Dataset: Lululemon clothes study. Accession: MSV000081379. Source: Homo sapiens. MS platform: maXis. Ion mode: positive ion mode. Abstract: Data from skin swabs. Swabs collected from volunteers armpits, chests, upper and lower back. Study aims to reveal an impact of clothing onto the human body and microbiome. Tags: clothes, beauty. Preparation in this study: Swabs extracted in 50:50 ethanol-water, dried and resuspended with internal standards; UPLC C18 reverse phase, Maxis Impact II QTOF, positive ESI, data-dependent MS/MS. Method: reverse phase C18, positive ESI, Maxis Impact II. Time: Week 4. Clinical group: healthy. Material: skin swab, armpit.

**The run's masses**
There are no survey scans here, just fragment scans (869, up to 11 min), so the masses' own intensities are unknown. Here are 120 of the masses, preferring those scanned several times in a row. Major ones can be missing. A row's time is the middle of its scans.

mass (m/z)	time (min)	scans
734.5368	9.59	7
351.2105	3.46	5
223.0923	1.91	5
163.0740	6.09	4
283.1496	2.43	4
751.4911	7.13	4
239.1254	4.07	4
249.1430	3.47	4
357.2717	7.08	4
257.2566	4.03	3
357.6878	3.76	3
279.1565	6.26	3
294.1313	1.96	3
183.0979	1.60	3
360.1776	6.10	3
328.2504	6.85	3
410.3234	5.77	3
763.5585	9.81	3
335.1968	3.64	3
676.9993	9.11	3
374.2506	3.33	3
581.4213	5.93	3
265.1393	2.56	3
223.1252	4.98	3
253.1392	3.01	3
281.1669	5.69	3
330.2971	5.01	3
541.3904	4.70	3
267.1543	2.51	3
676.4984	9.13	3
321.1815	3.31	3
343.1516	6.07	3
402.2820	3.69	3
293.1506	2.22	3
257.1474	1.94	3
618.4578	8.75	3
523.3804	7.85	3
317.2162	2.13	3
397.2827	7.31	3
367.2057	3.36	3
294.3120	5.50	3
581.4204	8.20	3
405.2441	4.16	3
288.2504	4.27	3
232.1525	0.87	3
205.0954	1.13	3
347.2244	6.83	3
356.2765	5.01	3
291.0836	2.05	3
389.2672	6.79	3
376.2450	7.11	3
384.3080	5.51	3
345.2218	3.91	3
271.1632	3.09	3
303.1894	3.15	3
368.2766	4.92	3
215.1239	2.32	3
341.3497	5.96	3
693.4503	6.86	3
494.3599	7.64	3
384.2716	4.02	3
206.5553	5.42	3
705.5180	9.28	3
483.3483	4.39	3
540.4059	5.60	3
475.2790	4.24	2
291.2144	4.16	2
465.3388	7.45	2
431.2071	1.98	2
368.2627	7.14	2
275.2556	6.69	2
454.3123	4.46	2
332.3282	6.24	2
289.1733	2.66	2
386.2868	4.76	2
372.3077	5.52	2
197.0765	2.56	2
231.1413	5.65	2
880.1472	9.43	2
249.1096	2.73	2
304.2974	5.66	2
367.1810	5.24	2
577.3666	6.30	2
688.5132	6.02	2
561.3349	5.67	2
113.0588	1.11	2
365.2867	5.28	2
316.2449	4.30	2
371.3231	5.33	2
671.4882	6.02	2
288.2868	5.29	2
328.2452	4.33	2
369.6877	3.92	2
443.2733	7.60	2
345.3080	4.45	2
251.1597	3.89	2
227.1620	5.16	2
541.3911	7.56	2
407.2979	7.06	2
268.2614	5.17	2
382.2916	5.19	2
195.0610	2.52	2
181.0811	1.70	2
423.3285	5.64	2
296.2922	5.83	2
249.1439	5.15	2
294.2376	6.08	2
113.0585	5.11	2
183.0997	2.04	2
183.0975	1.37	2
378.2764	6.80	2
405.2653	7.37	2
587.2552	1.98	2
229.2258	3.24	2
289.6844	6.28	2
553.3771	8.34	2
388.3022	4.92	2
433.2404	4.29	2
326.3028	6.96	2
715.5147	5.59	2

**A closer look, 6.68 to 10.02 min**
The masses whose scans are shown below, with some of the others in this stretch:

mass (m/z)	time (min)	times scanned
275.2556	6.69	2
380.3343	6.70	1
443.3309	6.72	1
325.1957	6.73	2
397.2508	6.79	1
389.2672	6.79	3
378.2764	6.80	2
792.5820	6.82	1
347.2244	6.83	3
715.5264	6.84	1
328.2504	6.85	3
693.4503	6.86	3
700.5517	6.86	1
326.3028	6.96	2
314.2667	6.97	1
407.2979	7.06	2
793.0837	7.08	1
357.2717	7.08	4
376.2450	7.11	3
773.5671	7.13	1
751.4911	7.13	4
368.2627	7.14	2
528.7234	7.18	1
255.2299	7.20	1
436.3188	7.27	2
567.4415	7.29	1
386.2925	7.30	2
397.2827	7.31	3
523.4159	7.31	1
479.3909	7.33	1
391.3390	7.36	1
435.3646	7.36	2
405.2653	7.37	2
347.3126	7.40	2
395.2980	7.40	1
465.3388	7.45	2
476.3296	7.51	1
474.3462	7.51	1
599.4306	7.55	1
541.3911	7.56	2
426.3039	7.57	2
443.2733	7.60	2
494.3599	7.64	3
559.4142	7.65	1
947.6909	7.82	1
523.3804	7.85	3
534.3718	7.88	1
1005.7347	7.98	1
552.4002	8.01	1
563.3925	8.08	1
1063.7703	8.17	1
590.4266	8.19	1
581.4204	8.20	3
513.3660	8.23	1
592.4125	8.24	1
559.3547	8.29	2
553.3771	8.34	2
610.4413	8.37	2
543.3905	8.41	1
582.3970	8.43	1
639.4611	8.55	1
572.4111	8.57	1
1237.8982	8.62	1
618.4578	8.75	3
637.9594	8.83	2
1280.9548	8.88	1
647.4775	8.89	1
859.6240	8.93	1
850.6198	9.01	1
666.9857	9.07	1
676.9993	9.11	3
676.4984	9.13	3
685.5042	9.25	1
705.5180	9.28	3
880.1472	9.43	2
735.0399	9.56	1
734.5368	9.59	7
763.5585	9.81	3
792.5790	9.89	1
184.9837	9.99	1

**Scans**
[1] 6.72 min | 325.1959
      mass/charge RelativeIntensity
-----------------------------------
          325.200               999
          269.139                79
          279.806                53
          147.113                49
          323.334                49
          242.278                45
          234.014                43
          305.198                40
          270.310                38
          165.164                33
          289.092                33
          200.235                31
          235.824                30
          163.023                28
The ion is C16H30NaO5+. This ion alone may not settle the call.

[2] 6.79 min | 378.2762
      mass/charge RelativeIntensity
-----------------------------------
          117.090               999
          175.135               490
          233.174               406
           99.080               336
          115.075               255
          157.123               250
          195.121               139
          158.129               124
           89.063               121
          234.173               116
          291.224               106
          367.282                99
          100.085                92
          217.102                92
Ranked ion formulas (unconfirmed): C21H36N3O3+, score 0.08.

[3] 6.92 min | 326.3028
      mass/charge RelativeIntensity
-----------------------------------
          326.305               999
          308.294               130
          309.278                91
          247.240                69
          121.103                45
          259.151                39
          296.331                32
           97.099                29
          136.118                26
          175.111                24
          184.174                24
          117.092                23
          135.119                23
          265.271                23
A weak lead: NAE 18:1, C20H39NO2, [M+H]+.

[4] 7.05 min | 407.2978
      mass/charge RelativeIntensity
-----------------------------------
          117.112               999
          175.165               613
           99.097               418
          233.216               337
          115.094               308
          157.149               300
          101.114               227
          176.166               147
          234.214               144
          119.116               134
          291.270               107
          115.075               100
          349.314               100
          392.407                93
Tentative composition C21H43O7+. A better scan would help confirm this. Some main peaks are unassigned, so the spectrum may be mixed.

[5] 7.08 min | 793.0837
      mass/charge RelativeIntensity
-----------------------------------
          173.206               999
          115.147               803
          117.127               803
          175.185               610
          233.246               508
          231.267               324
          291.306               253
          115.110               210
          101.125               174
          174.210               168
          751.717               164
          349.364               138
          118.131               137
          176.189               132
Fragments with one fitting formula: 117.127 C7H17O+, 115.147 C8H19+.

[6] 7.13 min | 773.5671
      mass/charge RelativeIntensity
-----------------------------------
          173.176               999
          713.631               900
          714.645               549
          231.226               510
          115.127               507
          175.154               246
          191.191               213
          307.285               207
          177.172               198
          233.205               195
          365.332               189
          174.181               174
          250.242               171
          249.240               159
Fragments with one fitting formula: 173.176 C8H21N4+.

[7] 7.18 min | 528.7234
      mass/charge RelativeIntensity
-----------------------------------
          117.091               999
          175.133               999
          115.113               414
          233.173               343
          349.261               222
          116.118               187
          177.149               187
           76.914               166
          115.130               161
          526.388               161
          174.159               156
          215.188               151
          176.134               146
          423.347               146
Fragments with one fitting formula: 174.159 C8H20N3O+, 115.113 C7H15O+.

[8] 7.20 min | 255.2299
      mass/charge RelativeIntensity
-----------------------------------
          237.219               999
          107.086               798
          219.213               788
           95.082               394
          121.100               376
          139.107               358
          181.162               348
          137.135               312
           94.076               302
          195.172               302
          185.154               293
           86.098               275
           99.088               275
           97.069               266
Precursor loses H2O to 237.219.

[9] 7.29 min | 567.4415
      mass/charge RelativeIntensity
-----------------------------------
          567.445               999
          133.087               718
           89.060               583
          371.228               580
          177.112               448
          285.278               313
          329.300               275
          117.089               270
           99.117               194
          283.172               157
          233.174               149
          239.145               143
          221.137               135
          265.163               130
Tentative composition C30H63O9+. A better scan would help confirm this.
Chance of each structure for C30H62O9 [M+H]+: CCCCCCCCCCCCCCOCCOCCOCCOCCOCCOCCOCCOCCO (0.28); CC(C)(C)OCCCCCCCCCCCCOCCOCCOCCOCCOCCOCCOCCO (0.04); other (0.68)
Annotated peaks: 567.445 precursor; 371.228 C16H35O9+; 285.278 C18H37O2+; 265.163 C12H25O6+; 239.145 C17H19O+; 233.174 C12H25O4+; 221.137 C10H21O5+; 177.112 C8H17O4+; 133.087 C6H13O3+; 99.117 C7H15+; 89.060 C4H9O2+

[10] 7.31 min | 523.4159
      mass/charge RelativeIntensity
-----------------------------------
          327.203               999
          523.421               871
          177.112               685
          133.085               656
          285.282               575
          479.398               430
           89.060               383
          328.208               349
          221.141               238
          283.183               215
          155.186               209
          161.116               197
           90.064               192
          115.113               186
Likely formula C28H58O8 ([M+H]+, ion C28H59O8+). Class: Organooxygen compounds.
Chance of each structure for C28H58O8 [M+H]+: CCCCCCCCCCCCCCOCCOCCOCCOCCOCCOCCOCCO (0.45); other (0.55)
Annotated peaks: 523.421 precursor; 479.398 C26H55O7+; 327.203 C14H31O8+; 285.282 C18H37O2+; 161.116 C8H17O3+; 115.113 C7H15O+

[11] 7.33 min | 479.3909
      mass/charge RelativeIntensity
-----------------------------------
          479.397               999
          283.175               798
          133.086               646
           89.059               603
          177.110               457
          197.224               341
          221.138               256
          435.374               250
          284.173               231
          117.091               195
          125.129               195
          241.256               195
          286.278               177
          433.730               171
Tentative composition C26H55O7+.
Chance of each structure for C26H54O7 [M+H]+: 3,6,9,12,15,18-Hexaoxadotriacontan-1-ol, CCCCCCCCCCCCCCOCCOCCOCCOCCOCCOCCO (0.38); CC(C)(C)OCCCCCCCCCCCCOCCOCCOCCOCCOCCO (0.03); other (0.59)
Annotated peaks: 479.397 precursor; 283.175 C12H27O7+; 197.224 C14H29+; 117.091 C6H13O2+

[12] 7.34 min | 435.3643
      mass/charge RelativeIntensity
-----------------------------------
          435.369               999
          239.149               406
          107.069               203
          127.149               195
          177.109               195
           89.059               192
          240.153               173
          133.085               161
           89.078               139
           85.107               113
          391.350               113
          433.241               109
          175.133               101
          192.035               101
Tentative composition C24H51O6+. A better scan would help confirm this.

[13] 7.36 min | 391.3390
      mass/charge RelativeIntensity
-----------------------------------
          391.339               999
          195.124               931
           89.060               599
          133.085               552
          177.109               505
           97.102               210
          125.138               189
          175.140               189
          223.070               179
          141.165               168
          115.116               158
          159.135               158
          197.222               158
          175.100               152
Likely formula C22H46O5 ([M+H]+, ion C22H47O5+). A better scan would help confirm this.
Chance of each structure for C22H46O5 [M+H]+: 2-[2-[2-(2-tetradecoxyethoxy)ethoxy]ethoxy]ethanol, CCCCCCCCCCCCCCOCCOCCOCCOCCO (0.26); 1-[2-[2-[2-(2-hexoxyethoxy)ethoxy]ethoxy]ethoxy]octane, CCCCCCCCOCCOCCOCCOCCOCCCCCC (0.06); 2-[2-[2-(2-tetradecan-6-yloxyethoxy)ethoxy]ethoxy]ethanol, CCCCCCCCC(CCCCC)OCCOCCOCCOCCO (0.06); 1-[2-[2-[2-(2-heptoxyethoxy)ethoxy]ethoxy]ethoxy]heptane, CCCCCCCOCCOCCOCCOCCOCCCCCCC (0.05); 2-[2-[2-(2-tetradecan-7-yloxyethoxy)ethoxy]ethoxy]ethanol, CCCCCCCC(CCCCCC)OCCOCCOCCOCCO (0.04); other (0.53)
Annotated peaks: 391.339 precursor; 195.124 C8H19O5+; 141.165 C10H21+; 97.102 C7H13+

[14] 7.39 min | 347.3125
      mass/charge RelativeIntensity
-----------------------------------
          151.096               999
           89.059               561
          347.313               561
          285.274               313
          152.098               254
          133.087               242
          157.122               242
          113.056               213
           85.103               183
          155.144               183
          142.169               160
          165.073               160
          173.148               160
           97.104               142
Tentative composition C20H43O4+.
Chance of each structure for C20H42O4 [M+H]+: 2-[2-(2-tetradecoxyethoxy)ethoxy]ethanol, CCCCCCCCCCCCCCOCCOCCOCCO (0.44); other (0.56)
Annotated peaks: 347.313 precursor; 157.122 C9H17O2+; 155.144 C10H19O+; 151.096 C6H15O4+; 85.103 C6H13+

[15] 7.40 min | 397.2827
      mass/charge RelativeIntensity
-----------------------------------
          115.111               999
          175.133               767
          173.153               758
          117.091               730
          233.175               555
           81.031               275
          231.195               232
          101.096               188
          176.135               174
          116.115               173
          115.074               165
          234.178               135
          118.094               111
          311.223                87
Unknown.

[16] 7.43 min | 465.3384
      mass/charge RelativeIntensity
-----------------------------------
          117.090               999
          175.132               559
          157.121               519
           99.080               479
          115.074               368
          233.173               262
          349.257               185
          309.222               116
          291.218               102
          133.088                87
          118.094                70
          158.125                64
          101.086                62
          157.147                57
Likely formula C24H48O8 ([M+H]+, ion C24H49O8+).
Chance of each structure: PPG (8), CC(O)COC(C)COC(C)COC(C)COC(C)COC(C)COC(C)COC(C)CO as [M+H-H2O]+ (0.16); 1,5,9,13,17,21,25,29-octaoxacyclodotriacontane, C1COCCCOCCCOCCCOCCCOCCCOCCCOCCCOC1 as [M+H]+ (0.04); other (0.80)
Annotated peaks: 349.257 C18H37O6+; 291.218 C15H31O5+; 233.173 C12H25O4+; 175.132 C9H19O3+; 157.121 C9H17O2+; 117.090 C6H13O2+; 115.074 C6H11O2+; 99.080 C6H11O+

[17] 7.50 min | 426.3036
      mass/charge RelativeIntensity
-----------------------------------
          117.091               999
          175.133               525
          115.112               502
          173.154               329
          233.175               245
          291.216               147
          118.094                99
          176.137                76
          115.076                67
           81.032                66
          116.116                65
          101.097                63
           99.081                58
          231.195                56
Tentative composition C20H44NO8+.
Annotated peaks: 291.216 C15H31O5+; 233.175 C12H25O4+; 231.195 C13H27O3+; 175.133 C9H19O3+; 173.154 C10H21O2+; 117.091 C6H13O2+; 115.112 C7H15O+; 115.076 C6H11O2+; 101.097 C6H13O+; 99.081 C6H11O+; 81.032 C5H5O+

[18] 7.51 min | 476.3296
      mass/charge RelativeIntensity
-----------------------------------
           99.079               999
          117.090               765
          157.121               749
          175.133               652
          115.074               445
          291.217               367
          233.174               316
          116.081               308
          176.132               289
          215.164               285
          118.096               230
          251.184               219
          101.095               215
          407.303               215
No confident match or formula.

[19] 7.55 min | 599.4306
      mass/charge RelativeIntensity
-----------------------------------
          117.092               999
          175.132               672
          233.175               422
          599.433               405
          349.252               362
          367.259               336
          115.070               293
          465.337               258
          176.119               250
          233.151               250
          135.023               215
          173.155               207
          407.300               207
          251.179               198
[M+H]+ of C30H62O11; a weak lead is PPG (10), CC(O)COC(C)COC(C)COC(C)COC(C)COC(C)COC(C)COC(C)COC(C)COC(C)CO or something close to it. A better scan would help confirm this.
Chance of each structure for C30H62O11 [M+H]+: PPG (10), CC(O)COC(C)COC(C)COC(C)COC(C)COC(C)COC(C)COC(C)COC(C)COC(C)CO (0.32); CC(O)COC(C)COC(C)COC(C)COC(C)COCC(C)OCC(C)OCC(C)OCC(C)OCC(C)O (0.10); other (0.58)
Annotated peaks: 599.433 precursor; 465.337 C24H49O8+; 407.300 C21H43O7+; 251.179 C19H23+; 233.175 C12H25O4+; 233.151 C15H21O2+; 175.132 C9H19O3+; 173.155 C10H21O2+; 117.092 C6H13O2+

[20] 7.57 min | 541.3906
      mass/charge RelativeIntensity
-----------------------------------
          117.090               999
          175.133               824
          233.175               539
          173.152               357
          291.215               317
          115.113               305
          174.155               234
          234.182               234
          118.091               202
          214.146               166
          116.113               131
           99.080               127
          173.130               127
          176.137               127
[M+H]+ of C27H56O10, probably PPG (9), CC(O)COC(C)COC(C)COC(C)COC(C)COC(C)COC(C)COC(C)COC(C)CO. Class: Organooxygen compounds.
Chance of each structure for C27H56O10 [M+H]+: PPG (9), CC(O)COC(C)COC(C)COC(C)COC(C)COC(C)COC(C)COC(C)COC(C)CO (0.83); other (0.17)
Annotated peaks: 291.215 C15H31O5+; 233.175 C12H25O4+; 175.133 C9H19O3+; 173.152 C10H21O2+; 117.090 C6H13O2+; 115.113 C7H15O+; 99.080 C6H11O+

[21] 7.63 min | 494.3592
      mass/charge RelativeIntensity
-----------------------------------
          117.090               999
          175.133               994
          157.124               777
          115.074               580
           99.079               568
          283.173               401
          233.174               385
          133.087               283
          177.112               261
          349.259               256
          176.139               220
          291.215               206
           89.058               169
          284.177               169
Fragments with one fitting formula: 157.124 C9H17O2+, 89.058 C4H9O2+. Often a marker: 89.058 (polyethylene glycol unit); isomers are possible.

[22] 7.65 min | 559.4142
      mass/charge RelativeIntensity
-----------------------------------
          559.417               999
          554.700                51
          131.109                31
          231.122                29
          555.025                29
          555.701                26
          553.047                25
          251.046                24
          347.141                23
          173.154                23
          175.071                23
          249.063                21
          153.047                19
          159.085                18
The ion is C29H60NaO8+. This ion alone may not settle the call.

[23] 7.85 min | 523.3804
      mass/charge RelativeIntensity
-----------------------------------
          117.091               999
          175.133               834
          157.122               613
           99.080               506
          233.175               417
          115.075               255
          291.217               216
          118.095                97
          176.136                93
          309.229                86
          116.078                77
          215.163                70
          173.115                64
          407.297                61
Likely formula C27H54O9 ([M+H]+, ion C27H55O9+).
Annotated peaks: 407.297 C21H43O7+; 309.229 C15H33O6+; 291.217 C15H31O5+; 233.175 C12H25O4+; 215.163 C12H23O3+; 175.133 C9H19O3+; 173.115 C9H17O3+; 157.122 C9H17O2+; 117.091 C6H13O2+; 115.075 C6H11O2+; 99.080 C6H11O+

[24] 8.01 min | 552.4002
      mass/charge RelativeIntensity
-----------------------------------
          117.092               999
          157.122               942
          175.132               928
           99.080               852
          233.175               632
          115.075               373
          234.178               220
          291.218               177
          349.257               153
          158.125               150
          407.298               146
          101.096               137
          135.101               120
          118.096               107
Ranked ion formulas (unconfirmed): C30H54N3O6+, score 0.39. Fragments with one fitting formula: 135.101 C6H15O3+.

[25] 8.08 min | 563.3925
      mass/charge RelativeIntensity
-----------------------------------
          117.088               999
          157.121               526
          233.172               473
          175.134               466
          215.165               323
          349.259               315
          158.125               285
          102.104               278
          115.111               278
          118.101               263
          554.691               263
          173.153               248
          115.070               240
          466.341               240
Fragments with one fitting formula: 102.104 C4H12N3+.

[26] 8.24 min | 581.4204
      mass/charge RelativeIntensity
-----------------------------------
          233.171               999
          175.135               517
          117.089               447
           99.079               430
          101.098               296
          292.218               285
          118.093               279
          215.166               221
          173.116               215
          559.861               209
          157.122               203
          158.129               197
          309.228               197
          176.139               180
The ion is C30H61O10+. A better scan would help confirm this. Some main peaks are unassigned, so the spectrum may be mixed.

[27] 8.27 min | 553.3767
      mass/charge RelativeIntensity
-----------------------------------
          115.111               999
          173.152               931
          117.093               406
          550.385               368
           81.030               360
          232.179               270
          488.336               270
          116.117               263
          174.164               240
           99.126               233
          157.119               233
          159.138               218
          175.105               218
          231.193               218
Fragments with one fitting formula: 117.093 C6H13O2+.

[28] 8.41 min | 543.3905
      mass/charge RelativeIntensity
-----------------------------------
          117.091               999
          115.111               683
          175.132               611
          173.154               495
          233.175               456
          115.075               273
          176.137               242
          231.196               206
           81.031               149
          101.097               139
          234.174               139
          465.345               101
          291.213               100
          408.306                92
Precursor loses C6H6 to 465.345.

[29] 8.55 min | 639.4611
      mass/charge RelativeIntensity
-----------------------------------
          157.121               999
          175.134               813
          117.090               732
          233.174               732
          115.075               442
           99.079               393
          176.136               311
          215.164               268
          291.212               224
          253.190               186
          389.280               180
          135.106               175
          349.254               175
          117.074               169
Tentative composition C33H67O11+. A better scan would help confirm this.
Chance of each structure for C33H66O11 [M+H]+: C=CCOCCCOCCCOCCCOCCCOCCCOCCCOCCCOCCCOCCCOCC(C)O (0.19); CCC(C)(C)C(=O)OCC(C)OCC(C)OCC(C)OCC(C)OCC(C)OCC(C)OCC(C)OCC(C)OCC(C)O (0.10); other (0.71)
Annotated peaks: 349.254 C25H33O+; 291.212 C22H27+; 233.174 C12H25O4+; 215.164 C12H23O3+; 175.134 C9H19O3+; 157.121 C9H17O2+; 117.090 C6H13O2+; 115.075 C6H11O2+; 99.079 C6H11O+

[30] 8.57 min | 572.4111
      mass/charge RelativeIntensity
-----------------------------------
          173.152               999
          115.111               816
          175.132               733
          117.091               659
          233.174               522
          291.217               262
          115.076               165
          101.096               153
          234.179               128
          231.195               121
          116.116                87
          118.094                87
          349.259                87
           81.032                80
Tentative composition C31H58NO8+. This spectrum alone may not be enough to confirm it.
Annotated peaks: 349.259 C18H37O6+; 291.217 C15H31O5+; 233.174 C12H25O4+; 231.195 C13H27O3+; 175.132 C9H19O3+; 173.152 C10H21O2+; 117.091 C6H13O2+; 115.111 C7H15O+; 115.076 C6H11O2+; 101.096 C6H13O+

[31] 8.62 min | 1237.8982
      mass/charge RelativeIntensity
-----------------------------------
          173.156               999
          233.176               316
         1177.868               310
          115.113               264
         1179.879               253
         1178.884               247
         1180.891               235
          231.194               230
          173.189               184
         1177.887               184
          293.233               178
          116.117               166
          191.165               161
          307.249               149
Precursor loses C2H4O2 to 1177.887. Fragments with one fitting formula: 173.189 C11H25O+, 116.117 C5H14N3+.

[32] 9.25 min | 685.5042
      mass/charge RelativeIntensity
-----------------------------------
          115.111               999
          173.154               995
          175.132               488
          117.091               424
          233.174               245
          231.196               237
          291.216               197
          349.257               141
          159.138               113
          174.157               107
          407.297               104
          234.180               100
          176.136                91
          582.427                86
Ranked ion formulas (unconfirmed): C42H69O7+, score 0.36.

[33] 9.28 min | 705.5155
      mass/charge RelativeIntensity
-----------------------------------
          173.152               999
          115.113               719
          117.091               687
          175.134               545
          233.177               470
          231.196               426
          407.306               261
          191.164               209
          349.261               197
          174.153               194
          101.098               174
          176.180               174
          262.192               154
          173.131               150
Fragments with one fitting formula: 101.098 C6H13O+.

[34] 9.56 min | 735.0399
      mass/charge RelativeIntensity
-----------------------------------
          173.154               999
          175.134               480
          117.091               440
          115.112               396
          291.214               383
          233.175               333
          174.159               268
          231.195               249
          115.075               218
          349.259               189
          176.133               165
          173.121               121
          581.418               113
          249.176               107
No confident match or formula.

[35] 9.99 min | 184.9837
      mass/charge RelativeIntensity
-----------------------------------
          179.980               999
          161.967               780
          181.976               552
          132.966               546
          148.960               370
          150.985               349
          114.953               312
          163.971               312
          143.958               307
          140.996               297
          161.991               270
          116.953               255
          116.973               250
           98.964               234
Likely inorganic or metal-containing ion. A better scan would help confirm this.

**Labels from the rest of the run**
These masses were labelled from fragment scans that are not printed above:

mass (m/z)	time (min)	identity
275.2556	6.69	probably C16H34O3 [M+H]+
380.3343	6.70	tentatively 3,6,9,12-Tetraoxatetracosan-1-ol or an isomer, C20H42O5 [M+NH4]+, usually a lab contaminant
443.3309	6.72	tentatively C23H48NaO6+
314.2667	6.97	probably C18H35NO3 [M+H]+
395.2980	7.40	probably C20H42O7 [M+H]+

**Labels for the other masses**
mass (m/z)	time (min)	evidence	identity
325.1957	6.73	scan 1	probably C16H30NaO5+
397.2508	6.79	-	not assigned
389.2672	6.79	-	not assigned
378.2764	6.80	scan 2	not assigned
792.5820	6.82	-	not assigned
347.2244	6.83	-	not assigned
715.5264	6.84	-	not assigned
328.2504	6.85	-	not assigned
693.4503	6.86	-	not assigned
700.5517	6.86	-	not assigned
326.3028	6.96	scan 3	tentatively NAE 18:1, C20H39NO2 [M+H]+
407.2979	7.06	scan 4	tentatively C21H43O7+ (the spectrum may be mixed)
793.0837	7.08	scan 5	not assigned
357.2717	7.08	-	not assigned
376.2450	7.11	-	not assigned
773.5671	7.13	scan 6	not assigned
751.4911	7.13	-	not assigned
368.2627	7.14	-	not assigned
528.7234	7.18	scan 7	not assigned
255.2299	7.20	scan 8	not assigned
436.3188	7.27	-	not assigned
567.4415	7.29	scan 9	tentatively C30H63O9+, in a PEG-type series, so probably a contaminant
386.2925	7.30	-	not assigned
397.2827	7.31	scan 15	not assigned
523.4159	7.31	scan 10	probably C28H58O8 [M+H]+, in a PEG-type series, so probably a contaminant
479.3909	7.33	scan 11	tentatively C26H55O7+, in a PEG-type series, so probably a contaminant
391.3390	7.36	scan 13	probably C22H46O5 [M+H]+, in a PEG-type series, so probably a contaminant
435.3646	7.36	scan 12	tentatively C24H51O6+, in a PEG-type series, so probably a contaminant
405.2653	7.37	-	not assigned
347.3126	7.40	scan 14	tentatively C20H43O4+, in a PEG-type series, so probably a contaminant
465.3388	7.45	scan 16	probably C24H48O8 [M+H]+
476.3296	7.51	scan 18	not assigned
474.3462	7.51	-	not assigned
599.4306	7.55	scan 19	tentatively PPG (10) or an isomer, C30H62O11 [M+H]+, usually a lab contaminant
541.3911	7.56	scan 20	likely PPG (9), C27H56O10 [M+H]+, usually a lab contaminant
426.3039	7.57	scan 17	tentatively C20H44NO8+
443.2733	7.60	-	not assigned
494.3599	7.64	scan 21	not assigned
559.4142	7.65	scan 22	probably C29H60NaO8+
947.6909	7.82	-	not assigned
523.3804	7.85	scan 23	probably C27H54O9 [M+H]+
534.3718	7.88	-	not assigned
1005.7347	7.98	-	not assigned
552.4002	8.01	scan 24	not assigned
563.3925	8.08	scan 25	not assigned
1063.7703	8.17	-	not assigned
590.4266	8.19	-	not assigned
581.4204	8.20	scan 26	probably C30H61O10+ (the spectrum may be mixed)
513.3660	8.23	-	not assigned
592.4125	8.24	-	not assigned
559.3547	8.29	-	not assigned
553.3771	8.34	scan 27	not assigned
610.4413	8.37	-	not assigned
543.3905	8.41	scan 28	not assigned
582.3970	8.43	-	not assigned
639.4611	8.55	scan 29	tentatively C33H67O11+
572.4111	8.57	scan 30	tentatively C31H58NO8+
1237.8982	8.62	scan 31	not assigned
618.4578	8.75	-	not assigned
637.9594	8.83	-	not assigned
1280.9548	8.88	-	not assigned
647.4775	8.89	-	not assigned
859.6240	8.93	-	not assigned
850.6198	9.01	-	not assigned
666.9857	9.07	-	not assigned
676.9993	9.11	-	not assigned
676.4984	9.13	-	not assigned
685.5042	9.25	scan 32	not assigned
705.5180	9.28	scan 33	not assigned
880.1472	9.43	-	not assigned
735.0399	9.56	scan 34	not assigned
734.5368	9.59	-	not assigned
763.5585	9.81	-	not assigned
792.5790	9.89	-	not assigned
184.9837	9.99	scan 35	probably an inorganic or metal-containing ion